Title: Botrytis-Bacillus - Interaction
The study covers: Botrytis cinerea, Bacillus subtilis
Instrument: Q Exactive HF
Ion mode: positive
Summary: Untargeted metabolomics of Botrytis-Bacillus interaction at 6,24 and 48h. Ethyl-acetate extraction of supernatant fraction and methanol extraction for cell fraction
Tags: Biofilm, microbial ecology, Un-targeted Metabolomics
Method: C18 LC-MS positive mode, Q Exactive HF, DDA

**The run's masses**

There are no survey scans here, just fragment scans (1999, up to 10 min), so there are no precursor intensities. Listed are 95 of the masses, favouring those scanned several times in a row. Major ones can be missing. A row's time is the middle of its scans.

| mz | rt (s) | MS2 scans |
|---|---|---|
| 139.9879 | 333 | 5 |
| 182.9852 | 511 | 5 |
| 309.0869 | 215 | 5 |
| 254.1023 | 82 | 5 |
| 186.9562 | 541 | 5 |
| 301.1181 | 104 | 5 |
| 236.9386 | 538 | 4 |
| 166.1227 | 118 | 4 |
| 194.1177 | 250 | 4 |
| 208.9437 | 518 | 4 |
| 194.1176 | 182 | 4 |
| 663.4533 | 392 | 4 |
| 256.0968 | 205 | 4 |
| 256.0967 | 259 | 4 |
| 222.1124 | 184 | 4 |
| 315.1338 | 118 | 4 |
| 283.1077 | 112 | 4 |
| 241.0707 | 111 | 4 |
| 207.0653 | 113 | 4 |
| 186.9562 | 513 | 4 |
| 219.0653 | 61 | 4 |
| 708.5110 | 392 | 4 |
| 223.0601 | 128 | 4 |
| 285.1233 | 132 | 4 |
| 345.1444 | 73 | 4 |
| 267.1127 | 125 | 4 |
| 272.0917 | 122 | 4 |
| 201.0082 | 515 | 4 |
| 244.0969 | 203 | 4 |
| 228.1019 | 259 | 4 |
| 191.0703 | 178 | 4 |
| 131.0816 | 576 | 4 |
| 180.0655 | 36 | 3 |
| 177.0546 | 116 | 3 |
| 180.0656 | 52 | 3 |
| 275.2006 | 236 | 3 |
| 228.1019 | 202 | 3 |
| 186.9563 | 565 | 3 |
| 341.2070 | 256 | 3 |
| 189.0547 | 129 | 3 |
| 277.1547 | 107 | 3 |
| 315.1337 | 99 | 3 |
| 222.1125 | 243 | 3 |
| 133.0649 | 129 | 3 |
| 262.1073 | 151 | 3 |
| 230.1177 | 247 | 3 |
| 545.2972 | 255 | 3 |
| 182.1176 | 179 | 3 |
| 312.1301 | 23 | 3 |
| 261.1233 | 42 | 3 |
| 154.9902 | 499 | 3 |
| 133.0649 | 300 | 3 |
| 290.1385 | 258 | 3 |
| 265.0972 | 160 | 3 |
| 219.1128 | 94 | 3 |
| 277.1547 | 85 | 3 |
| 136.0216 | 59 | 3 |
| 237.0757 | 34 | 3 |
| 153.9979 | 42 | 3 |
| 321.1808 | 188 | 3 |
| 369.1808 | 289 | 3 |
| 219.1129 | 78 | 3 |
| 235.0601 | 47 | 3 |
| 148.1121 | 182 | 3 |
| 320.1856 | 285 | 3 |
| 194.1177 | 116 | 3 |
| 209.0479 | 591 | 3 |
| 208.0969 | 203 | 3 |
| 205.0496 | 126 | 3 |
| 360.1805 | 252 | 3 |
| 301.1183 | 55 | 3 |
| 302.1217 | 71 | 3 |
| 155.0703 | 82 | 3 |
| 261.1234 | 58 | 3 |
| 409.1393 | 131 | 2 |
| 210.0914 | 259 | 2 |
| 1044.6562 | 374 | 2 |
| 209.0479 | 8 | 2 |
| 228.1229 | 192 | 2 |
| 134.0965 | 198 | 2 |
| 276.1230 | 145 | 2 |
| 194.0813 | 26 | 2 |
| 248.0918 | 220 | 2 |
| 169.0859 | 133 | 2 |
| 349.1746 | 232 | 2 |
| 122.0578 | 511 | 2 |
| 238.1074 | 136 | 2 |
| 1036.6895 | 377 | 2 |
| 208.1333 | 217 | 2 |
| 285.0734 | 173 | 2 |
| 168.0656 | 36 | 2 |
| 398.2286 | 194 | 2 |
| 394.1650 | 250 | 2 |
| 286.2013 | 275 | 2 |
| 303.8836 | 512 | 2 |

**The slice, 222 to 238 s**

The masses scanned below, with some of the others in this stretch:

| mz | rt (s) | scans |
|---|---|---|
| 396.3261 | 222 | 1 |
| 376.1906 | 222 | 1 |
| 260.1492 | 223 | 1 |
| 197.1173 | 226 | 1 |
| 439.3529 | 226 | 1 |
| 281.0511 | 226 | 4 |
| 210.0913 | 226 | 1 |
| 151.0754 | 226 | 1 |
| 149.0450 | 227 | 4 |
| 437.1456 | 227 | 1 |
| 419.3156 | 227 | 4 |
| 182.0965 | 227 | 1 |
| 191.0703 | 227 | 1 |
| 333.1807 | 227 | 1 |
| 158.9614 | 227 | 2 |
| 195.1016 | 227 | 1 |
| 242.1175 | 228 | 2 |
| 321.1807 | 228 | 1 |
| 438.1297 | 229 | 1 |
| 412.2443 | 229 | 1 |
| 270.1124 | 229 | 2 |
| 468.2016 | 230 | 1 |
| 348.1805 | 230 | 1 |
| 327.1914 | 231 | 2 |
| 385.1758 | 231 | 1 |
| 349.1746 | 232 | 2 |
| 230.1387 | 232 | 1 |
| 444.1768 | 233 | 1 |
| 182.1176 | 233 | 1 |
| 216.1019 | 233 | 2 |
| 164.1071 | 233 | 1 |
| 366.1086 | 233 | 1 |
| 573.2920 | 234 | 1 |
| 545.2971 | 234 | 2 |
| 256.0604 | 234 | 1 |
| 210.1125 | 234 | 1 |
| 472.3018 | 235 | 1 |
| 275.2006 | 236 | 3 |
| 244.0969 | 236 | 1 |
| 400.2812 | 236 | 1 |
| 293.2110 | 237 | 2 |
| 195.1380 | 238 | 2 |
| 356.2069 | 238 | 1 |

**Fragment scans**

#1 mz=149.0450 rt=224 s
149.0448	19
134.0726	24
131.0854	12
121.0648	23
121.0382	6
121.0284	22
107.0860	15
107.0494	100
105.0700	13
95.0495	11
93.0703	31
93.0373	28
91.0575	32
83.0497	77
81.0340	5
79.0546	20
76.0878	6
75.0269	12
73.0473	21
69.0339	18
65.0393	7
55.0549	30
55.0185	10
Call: Tentative composition C5H9O5+. Much of the strong signal is not assigned to this ion.

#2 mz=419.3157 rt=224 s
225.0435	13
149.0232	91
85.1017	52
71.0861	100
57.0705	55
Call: Likely formula C26H42O4 ([M+H]+, ion C26H43O4+). Estimated probability 0.98. Likely class: Benzene and substituted derivatives.
Peak formulas, by exact mass: 149.0232 C8H5O3+; 85.1017 C6H13+; 71.0861 C5H11+; 57.0705 C4H9+

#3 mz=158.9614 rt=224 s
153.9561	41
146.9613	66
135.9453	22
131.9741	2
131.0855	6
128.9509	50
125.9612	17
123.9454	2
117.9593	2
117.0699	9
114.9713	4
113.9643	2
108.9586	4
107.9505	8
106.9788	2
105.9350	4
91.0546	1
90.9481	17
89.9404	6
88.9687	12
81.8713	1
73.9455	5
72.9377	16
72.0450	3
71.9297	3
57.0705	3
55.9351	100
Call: Reads as salt cluster ion. Estimated probability 0.80.

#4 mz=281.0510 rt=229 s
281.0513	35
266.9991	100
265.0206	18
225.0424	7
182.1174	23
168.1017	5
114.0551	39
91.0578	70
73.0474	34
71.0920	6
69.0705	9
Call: Reads as siloxane background ion. Estimated probability 0.95.

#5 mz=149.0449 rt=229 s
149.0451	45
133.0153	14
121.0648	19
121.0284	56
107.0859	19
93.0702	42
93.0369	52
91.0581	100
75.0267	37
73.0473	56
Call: Tentative composition C5H9O5+. This scan alone may not settle the call. Much of the strong signal is not assigned to this ion.

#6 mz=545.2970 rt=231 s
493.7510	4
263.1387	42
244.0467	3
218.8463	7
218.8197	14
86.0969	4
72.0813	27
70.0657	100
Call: Likely formula C28H40N4O7 ([M+H]+, ion C28H41N4O7+). Estimated probability 0.85.
Peak formulas, by exact mass: 263.1387 C14H19N2O3+; 72.0813 C4H10N+; 70.0657 C4H8N+

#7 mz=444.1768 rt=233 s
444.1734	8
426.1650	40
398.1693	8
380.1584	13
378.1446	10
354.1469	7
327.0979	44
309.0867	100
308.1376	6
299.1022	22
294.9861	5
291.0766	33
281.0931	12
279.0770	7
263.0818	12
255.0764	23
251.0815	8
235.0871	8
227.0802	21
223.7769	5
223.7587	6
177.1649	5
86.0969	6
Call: Likely formula C22H25N3O7 ([M+H]+, ion C22H26N3O7+). Estimated probability 0.98.
Peak formulas, by exact mass: 444.1734 C22H26N3O7+ (precursor); 380.1584 C18H24N2O7+•; 378.1446 C21H20N3O4+; 327.0979 C17H15N2O5+ (C5H11NO2 lost); 309.0867 C17H13N2O4+ (C5H13NO3 lost); 281.0931 C16H13N2O3+ (C6H13NO4 lost); 279.0770 C16H11N2O3+ (C6H15NO4 lost); 263.0818 C16H11N2O2+ (C6H15NO5 lost); 255.0764 C14H11N2O3+ (C8H15NO4 lost); 251.0815 C15H11N2O2+ (C7H15NO5 lost); 235.0871 C15H11N2O+; 227.0802 C10H13NO5+•; 177.1649 C13H21+; 86.0969 C5H12N+

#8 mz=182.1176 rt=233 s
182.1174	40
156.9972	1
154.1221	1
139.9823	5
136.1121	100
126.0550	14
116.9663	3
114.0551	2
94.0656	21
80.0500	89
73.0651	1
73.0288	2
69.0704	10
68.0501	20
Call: Composition C10H16NO2+; not identified further. Estimated probability 1.00. Likely class: Carboxylic acids and derivatives. May be an in-source fragment.
Peak formulas, by exact mass: 182.1174 C10H16NO2+ (precursor); 136.1121 C9H14N+ (CH2O2 lost); 126.0550 C6H8NO2+ (C4H8 lost); 94.0656 C6H8N+ (C4H8O2 lost); 80.0500 C5H6N+ (C5H10O2 lost); 69.0704 C5H9+ (C5H7NO2 lost); 68.0501 C4H6N+ (C6H10O2 lost)

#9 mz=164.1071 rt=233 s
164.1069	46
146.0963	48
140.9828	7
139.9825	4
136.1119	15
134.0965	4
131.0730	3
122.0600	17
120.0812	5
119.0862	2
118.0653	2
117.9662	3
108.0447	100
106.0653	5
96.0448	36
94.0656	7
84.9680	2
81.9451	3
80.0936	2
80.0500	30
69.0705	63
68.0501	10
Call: Composition C10H14NO+; not identified further. May be an in-source fragment. Estimated probability 1.00.
Peak formulas, by exact mass: 164.1069 C10H14NO+ (precursor); 146.0963 C10H12N+ (H2O lost); 136.1119 C9H14N+ (CO lost); 134.0965 C9H12N+ (CH2O lost); 122.0600 C7H8NO+ (C3H6 lost); 120.0812 C8H10N+ (C2H4O lost); 108.0447 C6H6NO+ (C4H8 lost); 106.0653 C7H8N+ (C3H6O lost); 96.0448 C5H6NO+ (C5H8 lost); 94.0656 C6H8N+ (C4H6O lost); 80.0500 C5H6N+ (C5H8O lost); 69.0705 C5H9+ (C5H5NO lost); 68.0501 C4H6N+ (C6H8O lost)

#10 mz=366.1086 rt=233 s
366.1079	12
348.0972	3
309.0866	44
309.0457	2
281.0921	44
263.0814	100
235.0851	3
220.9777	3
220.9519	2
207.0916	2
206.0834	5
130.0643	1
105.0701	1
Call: Likely formula C19H15N3O5 ([M+H]+, ion C19H16N3O5+). Estimated probability 0.98.
Structure candidates for C19H15N3O5 [M+H]+, most likely first: O=C(O)CNC(=O)c1cc2c([nH]c3ccccc32)c(-c2ccc(CO)o2)n1 (in silico): 18%; none of these: 82%
Peak formulas, by exact mass: 366.1079 C19H16N3O5+ (precursor); 309.0866 C17H13N2O4+ (C2H3NO lost); 281.0921 C16H13N2O3+ (C3H3NO2 lost); 263.0814 C16H11N2O2+ (C3H5NO3 lost)

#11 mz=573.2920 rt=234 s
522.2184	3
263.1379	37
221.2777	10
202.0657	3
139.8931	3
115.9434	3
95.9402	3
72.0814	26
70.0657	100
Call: Likely formula C29H40N4O8 ([M+H]+, ion C29H41N4O8+). Estimated probability 0.91. Likely class: Carboxylic acids and derivatives. This ion alone may not settle the call.
Peak formulas, by exact mass: 72.0814 C4H10N+; 70.0657 C4H8N+

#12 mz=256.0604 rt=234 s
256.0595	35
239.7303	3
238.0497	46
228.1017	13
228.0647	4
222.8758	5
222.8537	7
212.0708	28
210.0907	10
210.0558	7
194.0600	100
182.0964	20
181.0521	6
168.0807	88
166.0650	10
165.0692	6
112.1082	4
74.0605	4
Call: Likely formula C14H9NO4 ([M+H]+, ion C14H10NO4+). Estimated probability 0.96. Likely class: Indoles and derivatives.
Structure candidates for C14H9NO4 [M+H]+, most likely first: 9H-carbazole-3,6-dicarboxylic acid, O=C(O)c1ccc2[nH]c3ccc(C(=O)O)cc3c2c1: 45%; 9H-carbazole-2,3-dicarboxylic acid, O=C(O)c1cc2[nH]c3ccccc3c2cc1C(=O)O: 11%; 9H-carbazole-1,8-dicarboxylic acid, O=C(O)c1cccc2c1[nH]c1c(C(=O)O)cccc12: 10%; 9H-carbazole-2,7-dicarboxylic acid, O=C(O)c1ccc2c(c1)[nH]c1cc(C(=O)O)ccc12: 7%; none of these: 27%
Peak formulas, by exact mass: 256.0595 C14H10NO4+ (precursor); 238.0497 C14H8NO3+ (H2O lost); 212.0708 C13H10NO2+ (CO2 lost); 210.0558 C13H8NO2+ (CH2O2 lost); 194.0600 C13H8NO+ (CH2O3 lost); 168.0807 C12H10N+ (C2O4 lost); 166.0650 C12H8N+ (C2H2O4 lost); 165.0692 C13H9+ (CHNO4 lost)

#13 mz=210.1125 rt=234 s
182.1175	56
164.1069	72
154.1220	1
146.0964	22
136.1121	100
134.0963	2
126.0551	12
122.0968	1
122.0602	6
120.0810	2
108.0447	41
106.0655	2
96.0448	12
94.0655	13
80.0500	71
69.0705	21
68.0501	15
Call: Likely formula C11H15NO3 ([M+H]+, ion C11H16NO3+). Estimated probability 1.00. Likely class: Carboxylic acids and derivatives.
Structure candidates for C11H15NO3 [M+H]+, most likely first: 2-(2-formylpyrrol-1-yl)-4-methylpentanoic acid, CC(C)CC(C(=O)O)n1cccc1C=O: 24%; 2-(2-formylpyrrol-1-yl)-3-methylpentanoic acid, CCC(C)C(C(=O)O)n1cccc1C=O: 15%; 6-(5-formyl-1H-pyrrol-2-yl)hexanoic acid, O=Cc1ccc(CCCCCC(=O)O)[nH]1: 5%; none of these: 56%
Peak formulas, by exact mass: 182.1175 C10H16NO2+ (CO lost); 164.1069 C10H14NO+ (CH2O2 lost); 146.0964 C10H12N+ (CH2O2 + H2O lost); 136.1121 C9H14N+ (C2H2O3 lost); 126.0551 C6H8NO2+ (C5H8O lost); 122.0602 C7H8NO+ (C4H8O2 lost); 108.0447 C6H6NO+ (C5H10O2 lost); 96.0448 C5H6NO+ (C6H10O2 lost); 94.0655 C6H8N+ (C5H8O3 lost); 80.0500 C5H6N+ (C6H10O3 lost); 69.0705 C5H9+ (C6H7NO3 lost); 68.0501 C4H6N+ (C7H10O3 lost)

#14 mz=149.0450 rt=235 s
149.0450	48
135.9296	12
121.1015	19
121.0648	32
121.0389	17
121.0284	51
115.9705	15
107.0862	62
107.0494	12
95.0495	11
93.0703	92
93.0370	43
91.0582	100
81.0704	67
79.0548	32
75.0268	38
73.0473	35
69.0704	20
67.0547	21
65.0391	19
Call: Tentative composition C5H9O5+. This scan alone may not settle the call. Much of the strong signal is not assigned to this ion.

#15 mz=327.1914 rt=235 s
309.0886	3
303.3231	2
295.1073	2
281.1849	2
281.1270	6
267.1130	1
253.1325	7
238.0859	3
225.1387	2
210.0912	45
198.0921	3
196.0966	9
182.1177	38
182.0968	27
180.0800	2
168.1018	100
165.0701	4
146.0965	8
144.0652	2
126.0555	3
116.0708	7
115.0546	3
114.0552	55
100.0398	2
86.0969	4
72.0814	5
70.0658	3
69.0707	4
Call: Tentative composition C16H27N2O5+. Estimated probability 0.61.
Peak formulas, by exact mass: 210.0912 C14H12NO+; 196.0966 C10H14NO3+ (C6H13NO2 lost); 182.1177 C10H16NO2+ (C6H11NO3 lost); 182.0968 C13H12N+; 168.1018 C9H14NO2+ (C7H13NO3 lost); 146.0965 C10H12N+ (C6H15NO5 lost); 116.0708 C5H10NO2+; 114.0552 C5H8NO2+; 86.0969 C5H12N+; 72.0814 C4H10N+

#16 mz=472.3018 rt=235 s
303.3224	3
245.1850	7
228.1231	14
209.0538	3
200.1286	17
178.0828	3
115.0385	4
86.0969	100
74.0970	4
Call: Likely formula C23H41N3O7 ([M+H]+, ion C23H42N3O7+). Estimated probability 0.96.
Peak formulas, by exact mass: 228.1231 C11H18NO4+; 200.1286 C10H18NO3+; 115.0385 C5H7O3+; 86.0969 C5H12N+; 74.0970 C4H12N+

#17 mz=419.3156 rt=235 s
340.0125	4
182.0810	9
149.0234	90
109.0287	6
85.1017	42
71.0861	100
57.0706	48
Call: Likely formula C26H42O4 ([M+H]+, ion C26H43O4+). Estimated probability 0.98. Likely class: Benzene and substituted derivatives.
Peak formulas, by exact mass: 149.0234 C8H5O3+; 109.0287 C6H5O2+; 85.1017 C6H13+; 71.0861 C5H11+; 57.0706 C4H9+

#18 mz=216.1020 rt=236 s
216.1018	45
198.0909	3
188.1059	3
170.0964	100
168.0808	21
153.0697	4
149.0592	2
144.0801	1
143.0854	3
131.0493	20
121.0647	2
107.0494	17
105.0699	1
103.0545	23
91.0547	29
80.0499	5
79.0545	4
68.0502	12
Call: Level 2: 3-phenyl-2-pyrrolylpropanoic acid | C13H13NO2 | [M+H]+ | O=C(O)C(Cc1ccccc1)n1cccc1.
Peak formulas, by exact mass: 216.1018 C13H14NO2+ (precursor); 170.0964 C12H12N+ (CH2O2 lost); 168.0808 C12H10N+ (CH4O2 lost); 153.0697 C12H9+ (CH5NO2 lost); 149.0592 C9H9O2+ (piece *C(Cc1ccccc1)C(=O)O); 144.0801 C10H10N+ (C3H4O2 lost); 143.0854 C11H11+ (C2H3NO2 lost); 131.0493 C9H7O+ (C4H7NO lost); 121.0647 C8H9O+ (C5H5NO lost); 107.0494 C7H7O+ (C6H7NO lost); 105.0699 C8H9+ (C5H5NO2 lost); 103.0545 C8H7+ (C5H7NO2 lost); 91.0547 C7H7+ benzyl/tropylium; 80.0499 C5H6N+ (C8H8O2 lost); 79.0545 C6H7+ (piece *c1ccccc1); 68.0502 C4H6N+ (piece *n1cccc1)

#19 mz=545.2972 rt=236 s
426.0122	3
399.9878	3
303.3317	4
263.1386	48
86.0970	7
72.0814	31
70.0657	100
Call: Likely formula C28H40N4O7 ([M+H]+, ion C28H41N4O7+). Estimated probability 0.86.
Peak formulas, by exact mass: 263.1386 C14H19N2O3+; 86.0970 C5H12N+; 72.0814 C4H10N+; 70.0657 C4H8N+

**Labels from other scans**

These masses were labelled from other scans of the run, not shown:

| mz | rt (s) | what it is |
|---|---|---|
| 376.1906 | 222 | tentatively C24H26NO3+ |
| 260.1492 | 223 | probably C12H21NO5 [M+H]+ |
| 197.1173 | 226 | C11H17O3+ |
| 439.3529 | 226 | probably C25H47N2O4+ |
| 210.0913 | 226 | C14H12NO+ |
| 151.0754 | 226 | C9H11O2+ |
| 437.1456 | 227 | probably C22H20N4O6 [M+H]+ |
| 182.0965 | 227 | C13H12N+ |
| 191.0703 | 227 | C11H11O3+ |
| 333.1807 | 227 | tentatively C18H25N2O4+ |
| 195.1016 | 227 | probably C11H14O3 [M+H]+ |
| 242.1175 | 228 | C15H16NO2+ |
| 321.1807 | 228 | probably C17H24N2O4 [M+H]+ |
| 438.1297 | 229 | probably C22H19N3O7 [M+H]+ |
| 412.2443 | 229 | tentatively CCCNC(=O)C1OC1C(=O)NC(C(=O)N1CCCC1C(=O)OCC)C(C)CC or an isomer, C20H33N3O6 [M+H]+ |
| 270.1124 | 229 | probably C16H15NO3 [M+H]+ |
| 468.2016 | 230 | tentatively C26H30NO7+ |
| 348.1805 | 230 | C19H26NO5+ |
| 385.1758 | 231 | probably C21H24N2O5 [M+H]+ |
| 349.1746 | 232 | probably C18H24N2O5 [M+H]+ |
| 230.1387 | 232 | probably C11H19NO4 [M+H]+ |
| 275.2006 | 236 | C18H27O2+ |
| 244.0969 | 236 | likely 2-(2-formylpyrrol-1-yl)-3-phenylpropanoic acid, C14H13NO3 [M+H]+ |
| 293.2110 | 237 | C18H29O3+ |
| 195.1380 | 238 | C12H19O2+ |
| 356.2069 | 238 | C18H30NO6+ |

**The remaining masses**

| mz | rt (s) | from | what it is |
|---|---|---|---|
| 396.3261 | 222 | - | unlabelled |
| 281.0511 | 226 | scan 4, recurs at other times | probably a siloxane background ion (perhaps background, or a peak's tail) |
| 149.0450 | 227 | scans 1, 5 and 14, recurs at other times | tentatively C5H9O5+ (the spectrum may be mixed) (perhaps background, or a peak's tail) |
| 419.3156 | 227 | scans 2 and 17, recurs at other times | probably C26H42O4 [M+H]+ (perhaps background, or a peak's tail) |
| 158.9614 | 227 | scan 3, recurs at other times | probably a salt cluster ion (perhaps background, or a peak's tail) |
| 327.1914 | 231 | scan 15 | tentatively C16H27N2O5+ |
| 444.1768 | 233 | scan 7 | probably C22H25N3O7 [M+H]+ |
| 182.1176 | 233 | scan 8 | C10H16NO2+ |
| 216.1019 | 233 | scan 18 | putatively 3-phenyl-2-pyrrolylpropanoic acid, C13H13NO2 [M+H]+ |
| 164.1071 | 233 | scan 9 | C10H14NO+ |
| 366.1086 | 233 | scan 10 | probably C19H15N3O5 [M+H]+ |
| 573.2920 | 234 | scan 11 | probably C29H40N4O8 [M+H]+ |
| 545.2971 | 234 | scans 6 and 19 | probably C28H40N4O7 [M+H]+ |
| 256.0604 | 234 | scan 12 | probably C14H9NO4 [M+H]+ |
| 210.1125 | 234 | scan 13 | probably C11H15NO3 [M+H]+ |
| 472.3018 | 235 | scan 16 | probably C23H41N3O7 [M+H]+ |
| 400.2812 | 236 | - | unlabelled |